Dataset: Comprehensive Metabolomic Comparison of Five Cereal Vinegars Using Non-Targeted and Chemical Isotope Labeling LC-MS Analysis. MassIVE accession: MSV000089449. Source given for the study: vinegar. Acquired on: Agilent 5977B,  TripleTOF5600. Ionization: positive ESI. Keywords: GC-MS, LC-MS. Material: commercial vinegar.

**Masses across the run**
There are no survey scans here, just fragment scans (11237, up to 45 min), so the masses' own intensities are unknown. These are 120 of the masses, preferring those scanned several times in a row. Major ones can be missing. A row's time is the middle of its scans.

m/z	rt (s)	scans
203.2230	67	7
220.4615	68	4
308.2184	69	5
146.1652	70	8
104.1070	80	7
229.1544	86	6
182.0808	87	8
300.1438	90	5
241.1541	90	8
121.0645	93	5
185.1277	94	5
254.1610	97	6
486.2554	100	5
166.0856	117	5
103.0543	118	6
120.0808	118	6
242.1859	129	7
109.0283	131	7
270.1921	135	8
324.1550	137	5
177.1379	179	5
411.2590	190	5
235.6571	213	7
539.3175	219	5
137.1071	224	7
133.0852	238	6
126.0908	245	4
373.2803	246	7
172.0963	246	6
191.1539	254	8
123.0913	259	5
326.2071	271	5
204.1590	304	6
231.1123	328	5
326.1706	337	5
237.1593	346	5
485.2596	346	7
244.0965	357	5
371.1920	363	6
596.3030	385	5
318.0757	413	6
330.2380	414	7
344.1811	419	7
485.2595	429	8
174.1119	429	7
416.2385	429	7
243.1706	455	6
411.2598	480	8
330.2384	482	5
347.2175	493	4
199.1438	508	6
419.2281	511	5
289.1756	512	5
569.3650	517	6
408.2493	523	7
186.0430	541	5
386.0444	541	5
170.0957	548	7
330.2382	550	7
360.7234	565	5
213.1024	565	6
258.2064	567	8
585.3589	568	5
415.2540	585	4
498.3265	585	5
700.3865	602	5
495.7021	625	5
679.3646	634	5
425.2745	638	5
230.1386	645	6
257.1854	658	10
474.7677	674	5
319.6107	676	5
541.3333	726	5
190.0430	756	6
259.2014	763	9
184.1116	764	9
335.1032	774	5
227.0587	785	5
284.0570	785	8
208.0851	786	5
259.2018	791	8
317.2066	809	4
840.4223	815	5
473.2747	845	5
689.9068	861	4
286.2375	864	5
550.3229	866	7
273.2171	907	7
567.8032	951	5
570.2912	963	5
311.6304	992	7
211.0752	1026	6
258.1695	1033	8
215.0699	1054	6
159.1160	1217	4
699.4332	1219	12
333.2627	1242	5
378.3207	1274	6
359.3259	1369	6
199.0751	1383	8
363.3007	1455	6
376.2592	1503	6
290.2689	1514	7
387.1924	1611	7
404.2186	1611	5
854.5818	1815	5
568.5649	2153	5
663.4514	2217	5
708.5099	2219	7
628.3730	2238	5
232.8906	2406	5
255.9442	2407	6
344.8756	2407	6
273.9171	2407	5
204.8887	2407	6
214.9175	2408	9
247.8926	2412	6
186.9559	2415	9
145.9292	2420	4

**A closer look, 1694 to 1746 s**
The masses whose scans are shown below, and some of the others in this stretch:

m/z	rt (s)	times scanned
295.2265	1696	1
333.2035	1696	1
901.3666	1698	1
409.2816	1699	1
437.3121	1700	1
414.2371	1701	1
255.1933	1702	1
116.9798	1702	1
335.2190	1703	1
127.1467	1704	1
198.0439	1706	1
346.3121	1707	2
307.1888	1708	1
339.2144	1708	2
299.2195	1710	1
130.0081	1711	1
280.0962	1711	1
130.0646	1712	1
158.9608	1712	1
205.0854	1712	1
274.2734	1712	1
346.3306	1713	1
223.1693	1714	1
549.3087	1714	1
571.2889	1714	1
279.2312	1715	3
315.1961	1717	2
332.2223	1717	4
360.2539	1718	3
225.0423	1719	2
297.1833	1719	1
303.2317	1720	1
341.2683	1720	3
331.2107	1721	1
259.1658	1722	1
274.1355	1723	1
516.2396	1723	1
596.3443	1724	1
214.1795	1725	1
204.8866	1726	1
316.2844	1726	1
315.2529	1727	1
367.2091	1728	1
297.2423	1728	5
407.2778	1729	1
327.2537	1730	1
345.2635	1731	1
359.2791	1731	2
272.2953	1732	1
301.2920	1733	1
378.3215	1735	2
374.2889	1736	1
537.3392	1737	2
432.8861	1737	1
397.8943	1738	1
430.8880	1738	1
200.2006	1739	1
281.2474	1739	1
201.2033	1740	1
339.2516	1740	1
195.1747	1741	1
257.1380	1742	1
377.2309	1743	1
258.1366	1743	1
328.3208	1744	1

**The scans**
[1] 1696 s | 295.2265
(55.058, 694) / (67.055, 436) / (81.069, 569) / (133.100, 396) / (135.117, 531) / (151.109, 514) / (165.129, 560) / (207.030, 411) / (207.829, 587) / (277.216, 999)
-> Composition C18H31O3+; not identified further. Some main peaks are unassigned, so the spectrum may be mixed.

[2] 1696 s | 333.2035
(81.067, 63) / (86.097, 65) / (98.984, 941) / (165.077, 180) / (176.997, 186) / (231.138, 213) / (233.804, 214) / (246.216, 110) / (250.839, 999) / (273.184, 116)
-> Mass differences fit C2H4O2 to 273.184. By mass alone: 86.097 C5H12N+.

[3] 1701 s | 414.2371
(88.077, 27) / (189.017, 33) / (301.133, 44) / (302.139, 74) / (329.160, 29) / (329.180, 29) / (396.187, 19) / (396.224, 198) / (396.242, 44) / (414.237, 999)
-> Best ion formula, uncertain: C21H33N3NaO4+. This ion alone may not settle the call.
Peak assignments: 414.237 = C21H33N3NaO4+ (precursor); 396.224 = C21H31N3NaO3+ (loss of H2O); 329.160 = C17H24NNaO4+•; 302.139 = C17H20NO4+; 189.017 = C8H6NaO4+; 88.077 = C4H10NO+

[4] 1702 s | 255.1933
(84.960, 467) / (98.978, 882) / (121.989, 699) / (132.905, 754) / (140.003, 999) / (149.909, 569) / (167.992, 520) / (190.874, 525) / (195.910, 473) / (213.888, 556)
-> No annotation.

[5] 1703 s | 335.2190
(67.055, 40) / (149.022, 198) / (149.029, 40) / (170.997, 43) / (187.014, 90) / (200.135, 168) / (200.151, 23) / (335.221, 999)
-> Composition C18H32NaO4+; not identified further. This ion alone may not settle the call.

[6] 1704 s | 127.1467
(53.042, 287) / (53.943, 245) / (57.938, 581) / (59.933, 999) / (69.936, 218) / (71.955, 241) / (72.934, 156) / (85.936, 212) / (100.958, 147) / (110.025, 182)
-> No confident match or formula.

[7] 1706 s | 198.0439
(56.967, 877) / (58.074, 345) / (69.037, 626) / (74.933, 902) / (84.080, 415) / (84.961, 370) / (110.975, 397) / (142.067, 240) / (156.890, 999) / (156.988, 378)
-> Not annotated.

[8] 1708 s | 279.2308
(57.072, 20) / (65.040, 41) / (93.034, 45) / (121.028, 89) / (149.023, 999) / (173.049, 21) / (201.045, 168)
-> Best ion formula, uncertain: C18H31O2+. This spectrum alone may not be enough to confirm it. Some main peaks are unassigned, so the spectrum may be mixed.

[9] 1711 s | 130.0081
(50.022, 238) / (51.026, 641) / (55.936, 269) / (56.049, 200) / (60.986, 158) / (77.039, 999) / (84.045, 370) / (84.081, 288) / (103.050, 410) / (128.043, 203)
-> Unknown.

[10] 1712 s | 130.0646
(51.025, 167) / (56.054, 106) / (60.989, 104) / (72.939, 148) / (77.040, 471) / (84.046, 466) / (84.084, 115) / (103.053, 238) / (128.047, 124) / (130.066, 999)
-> Best ion formula, uncertain: C9H8N+. This spectrum alone may not be enough to confirm it.

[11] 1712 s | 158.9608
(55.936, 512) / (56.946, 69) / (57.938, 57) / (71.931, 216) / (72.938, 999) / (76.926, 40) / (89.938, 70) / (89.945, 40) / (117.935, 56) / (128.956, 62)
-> Reads as inorganic or metal-containing ion.

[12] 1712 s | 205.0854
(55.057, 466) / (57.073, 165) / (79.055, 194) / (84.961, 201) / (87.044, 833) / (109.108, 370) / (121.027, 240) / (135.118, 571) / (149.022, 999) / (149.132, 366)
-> Composition C12H13O3+; not identified further. Some main peaks are unassigned, so the spectrum may be mixed.

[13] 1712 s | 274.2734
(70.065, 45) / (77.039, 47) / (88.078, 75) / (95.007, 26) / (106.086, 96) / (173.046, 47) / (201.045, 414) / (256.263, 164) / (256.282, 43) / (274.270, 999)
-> Mass differences fit H2O to 256.263. By mass alone: 106.086 C4H12NO2+, 70.065 C4H8N+.

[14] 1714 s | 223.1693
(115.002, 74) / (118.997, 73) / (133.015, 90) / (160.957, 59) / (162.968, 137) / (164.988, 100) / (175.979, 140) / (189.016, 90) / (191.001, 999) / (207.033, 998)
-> Best ion formula, uncertain: C14H23O2+. This spectrum alone may not be enough to confirm it. Some main peaks are unassigned, so the spectrum may be mixed.

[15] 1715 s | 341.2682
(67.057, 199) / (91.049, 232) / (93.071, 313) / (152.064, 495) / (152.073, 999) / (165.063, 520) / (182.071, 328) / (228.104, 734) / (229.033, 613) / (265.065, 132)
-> Best ion formula, uncertain: C20H37O4+. This ion alone may not settle the call. Some main peaks are unassigned, so the spectrum may be mixed.

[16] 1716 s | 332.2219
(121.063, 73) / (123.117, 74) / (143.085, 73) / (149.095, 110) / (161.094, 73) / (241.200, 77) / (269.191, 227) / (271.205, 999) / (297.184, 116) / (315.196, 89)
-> Composition C20H30NO3+; not identified further.
Peak assignments: 315.196 = C20H27O3+ (loss of NH3); 297.184 = C20H25O2+ (loss of H2O + NH3); 271.205 = C19H27O+ (loss of CH3NO2); 269.191 = C19H25O+ (loss of CH5NO2); 143.085 = C11H11+ (loss of C9H19NO3); 123.117 = C9H15+

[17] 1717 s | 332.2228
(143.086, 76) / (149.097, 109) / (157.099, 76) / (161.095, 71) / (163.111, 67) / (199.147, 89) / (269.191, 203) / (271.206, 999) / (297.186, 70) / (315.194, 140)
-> Composition C20H30NO3+; not identified further.
Peak assignments: 297.186 = C20H25O2+ (loss of H2O + NH3); 271.206 = C19H27O+ (loss of CH3NO2); 269.191 = C19H25O+ (loss of CH5NO2); 149.097 = C10H13O+ (loss of C10H17NO2); 143.086 = C11H11+ (loss of C9H19NO3)

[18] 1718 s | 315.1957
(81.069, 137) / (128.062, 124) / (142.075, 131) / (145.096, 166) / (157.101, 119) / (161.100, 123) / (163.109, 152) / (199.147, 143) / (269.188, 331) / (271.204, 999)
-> Best ion formula, uncertain: C20H27O3+. This scan alone may not settle the call.

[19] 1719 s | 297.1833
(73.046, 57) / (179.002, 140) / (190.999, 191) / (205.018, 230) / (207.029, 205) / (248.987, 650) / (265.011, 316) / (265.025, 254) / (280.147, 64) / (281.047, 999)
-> Reads as siloxane background ion.

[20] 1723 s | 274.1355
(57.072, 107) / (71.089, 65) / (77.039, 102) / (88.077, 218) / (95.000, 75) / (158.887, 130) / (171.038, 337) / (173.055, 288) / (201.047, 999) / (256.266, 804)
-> By mass alone: 77.039 C6H5+.

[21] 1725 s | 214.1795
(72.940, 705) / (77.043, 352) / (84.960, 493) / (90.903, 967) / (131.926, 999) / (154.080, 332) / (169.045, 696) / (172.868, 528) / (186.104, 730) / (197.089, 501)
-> Best ion formula, uncertain: C12H24NO2+. Some main peaks are unassigned, so the spectrum may be mixed.

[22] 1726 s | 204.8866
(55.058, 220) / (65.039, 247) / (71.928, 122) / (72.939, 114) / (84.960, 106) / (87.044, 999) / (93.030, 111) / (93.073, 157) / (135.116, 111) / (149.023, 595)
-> Unassigned.

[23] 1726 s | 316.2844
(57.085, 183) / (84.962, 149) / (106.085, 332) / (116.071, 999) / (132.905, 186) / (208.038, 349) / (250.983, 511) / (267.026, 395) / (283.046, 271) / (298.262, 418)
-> Likely formula C18H37NO3 ([M+H]+, ion C18H38NO3+).

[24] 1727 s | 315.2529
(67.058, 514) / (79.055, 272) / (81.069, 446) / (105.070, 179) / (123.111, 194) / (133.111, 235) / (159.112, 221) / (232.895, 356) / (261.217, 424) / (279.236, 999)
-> Likely formula C18H34O4 ([M+H]+, ion C18H35O4+).

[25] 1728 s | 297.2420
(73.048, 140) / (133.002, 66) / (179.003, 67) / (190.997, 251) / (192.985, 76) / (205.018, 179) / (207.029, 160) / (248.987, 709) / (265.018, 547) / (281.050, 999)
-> Reads as siloxane background ion.

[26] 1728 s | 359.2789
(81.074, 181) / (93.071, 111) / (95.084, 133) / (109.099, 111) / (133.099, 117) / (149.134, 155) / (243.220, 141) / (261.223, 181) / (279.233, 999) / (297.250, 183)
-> Best ion formula, uncertain: C20H39O5+.
Peak assignments: 279.233 = C18H31O2+; 261.223 = C18H29O+; 93.071 = C7H9+

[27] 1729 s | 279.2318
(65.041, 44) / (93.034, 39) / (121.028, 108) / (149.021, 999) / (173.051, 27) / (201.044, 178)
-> Best ion formula, uncertain: C18H31O2+. This spectrum alone may not be enough to confirm it. Some main peaks are unassigned, so the spectrum may be mixed.

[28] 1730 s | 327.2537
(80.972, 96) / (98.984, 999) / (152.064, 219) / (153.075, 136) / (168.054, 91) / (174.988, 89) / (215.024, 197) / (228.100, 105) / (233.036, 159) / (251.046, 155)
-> Best ion formula, uncertain: C19H35O4+. This ion alone may not settle the call. Some main peaks are unassigned, so the spectrum may be mixed.

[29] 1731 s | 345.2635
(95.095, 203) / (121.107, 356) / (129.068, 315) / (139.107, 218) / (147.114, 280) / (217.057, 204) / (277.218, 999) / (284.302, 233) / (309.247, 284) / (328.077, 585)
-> Best ion formula, uncertain: C19H37O5+. Some main peaks are unassigned, so the spectrum may be mixed.

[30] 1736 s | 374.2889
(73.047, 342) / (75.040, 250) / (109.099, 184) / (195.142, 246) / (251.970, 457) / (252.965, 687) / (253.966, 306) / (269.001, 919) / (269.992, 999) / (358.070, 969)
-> Best ion formula, uncertain: C20H40NO5+. This spectrum alone may not be enough to confirm it. Some main peaks are unassigned, so the spectrum may be mixed.

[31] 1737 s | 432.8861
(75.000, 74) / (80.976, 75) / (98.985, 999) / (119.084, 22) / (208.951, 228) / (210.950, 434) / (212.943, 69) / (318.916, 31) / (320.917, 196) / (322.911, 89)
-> Reads as inorganic or metal-containing ion.

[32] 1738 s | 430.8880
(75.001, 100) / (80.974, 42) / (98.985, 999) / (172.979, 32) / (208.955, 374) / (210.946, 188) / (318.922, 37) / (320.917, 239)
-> Reads as inorganic or metal-containing ion.

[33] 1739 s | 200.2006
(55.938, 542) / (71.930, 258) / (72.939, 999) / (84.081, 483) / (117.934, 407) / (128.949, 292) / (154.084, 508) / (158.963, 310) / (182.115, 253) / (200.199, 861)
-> By mass alone: 84.081 C5H10N+.

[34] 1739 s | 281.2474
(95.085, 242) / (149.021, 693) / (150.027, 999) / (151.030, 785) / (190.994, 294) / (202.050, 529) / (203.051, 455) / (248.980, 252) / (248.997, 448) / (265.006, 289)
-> Best ion formula, uncertain: C18H33O2+. Some main peaks are unassigned, so the spectrum may be mixed.

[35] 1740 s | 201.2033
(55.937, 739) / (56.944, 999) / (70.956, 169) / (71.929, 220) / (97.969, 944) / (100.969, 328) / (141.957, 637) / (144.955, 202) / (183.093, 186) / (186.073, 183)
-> Best ion formula, uncertain: C12H26NO+. What was isolated is the M+1 isotope of that ion.

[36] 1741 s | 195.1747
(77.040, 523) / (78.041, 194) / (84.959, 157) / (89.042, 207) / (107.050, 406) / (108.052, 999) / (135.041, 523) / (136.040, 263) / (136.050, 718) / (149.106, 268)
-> Best ion formula, uncertain: C13H23O+. This spectrum alone may not be enough to confirm it. Some main peaks are unassigned, so the spectrum may be mixed.

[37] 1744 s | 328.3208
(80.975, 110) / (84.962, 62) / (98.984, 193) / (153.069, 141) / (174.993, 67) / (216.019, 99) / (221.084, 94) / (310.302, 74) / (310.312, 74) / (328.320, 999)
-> Mass differences fit H2O to 310.312.

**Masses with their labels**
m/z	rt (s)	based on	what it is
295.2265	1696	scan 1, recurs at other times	probably C18H31O3+ (the spectrum may be mixed) (perhaps background, or a peak's tail)
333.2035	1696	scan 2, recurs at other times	unassigned (perhaps background, or a peak's tail)
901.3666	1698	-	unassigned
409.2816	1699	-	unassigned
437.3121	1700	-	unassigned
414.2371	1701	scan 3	tentatively C21H33N3NaO4+
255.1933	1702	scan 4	unassigned
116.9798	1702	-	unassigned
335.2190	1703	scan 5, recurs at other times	probably C18H32NaO4+ (perhaps background, or a peak's tail)
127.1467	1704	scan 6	unassigned
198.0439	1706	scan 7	unassigned
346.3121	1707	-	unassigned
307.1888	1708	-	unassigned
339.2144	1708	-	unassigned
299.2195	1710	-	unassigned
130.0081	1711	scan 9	unassigned
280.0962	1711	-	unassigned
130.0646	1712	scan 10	tentatively C9H8N+
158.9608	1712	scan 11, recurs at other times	probably an inorganic or metal-containing ion (perhaps background, or a peak's tail)
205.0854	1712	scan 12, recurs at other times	probably C12H13O3+ (the spectrum may be mixed) (perhaps background, or a peak's tail)
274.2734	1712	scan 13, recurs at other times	unassigned (perhaps background, or a peak's tail)
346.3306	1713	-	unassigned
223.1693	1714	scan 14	tentatively C14H23O2+ (the spectrum may be mixed)
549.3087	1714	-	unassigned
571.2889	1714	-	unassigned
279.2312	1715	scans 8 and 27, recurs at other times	tentatively C18H31O2+ (the spectrum may be mixed) (perhaps background, or a peak's tail)
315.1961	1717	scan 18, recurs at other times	tentatively C20H27O3+ (perhaps background, or a peak's tail)
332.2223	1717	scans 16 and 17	C20H30NO3+
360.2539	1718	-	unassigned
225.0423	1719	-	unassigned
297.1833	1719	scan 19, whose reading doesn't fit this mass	unassigned
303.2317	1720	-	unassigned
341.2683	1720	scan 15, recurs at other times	tentatively C20H37O4+ (the spectrum may be mixed) (perhaps background, or a peak's tail)
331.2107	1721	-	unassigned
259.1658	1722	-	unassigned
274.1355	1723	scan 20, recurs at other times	unassigned (perhaps background, or a peak's tail)
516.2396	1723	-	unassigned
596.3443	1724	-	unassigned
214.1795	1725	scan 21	tentatively C12H24NO2+ (the spectrum may be mixed)
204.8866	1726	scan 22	unassigned
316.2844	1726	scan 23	probably C18H37NO3 [M+H]+
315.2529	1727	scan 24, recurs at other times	probably C18H34O4 [M+H]+ (perhaps background, or a peak's tail)
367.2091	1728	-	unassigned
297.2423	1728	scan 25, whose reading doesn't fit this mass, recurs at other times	unassigned (perhaps background, or a peak's tail)
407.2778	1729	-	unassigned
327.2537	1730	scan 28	tentatively C19H35O4+ (the spectrum may be mixed)
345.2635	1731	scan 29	tentatively C19H37O5+ (the spectrum may be mixed)
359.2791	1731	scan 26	tentatively C20H39O5+
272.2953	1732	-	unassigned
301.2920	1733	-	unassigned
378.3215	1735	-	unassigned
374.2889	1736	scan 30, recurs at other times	tentatively C20H40NO5+ (the spectrum may be mixed) (perhaps background, or a peak's tail)
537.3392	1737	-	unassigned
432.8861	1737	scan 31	probably an inorganic or metal-containing ion
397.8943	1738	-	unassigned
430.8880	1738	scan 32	probably an inorganic or metal-containing ion
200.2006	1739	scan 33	unassigned
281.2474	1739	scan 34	tentatively C18H33O2+ (the spectrum may be mixed)
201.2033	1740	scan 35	perhaps an isotope peak of C12H26NO+
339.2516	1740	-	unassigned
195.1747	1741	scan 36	tentatively C13H23O+ (the spectrum may be mixed)
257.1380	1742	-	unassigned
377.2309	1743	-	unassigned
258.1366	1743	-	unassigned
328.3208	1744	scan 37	unassigned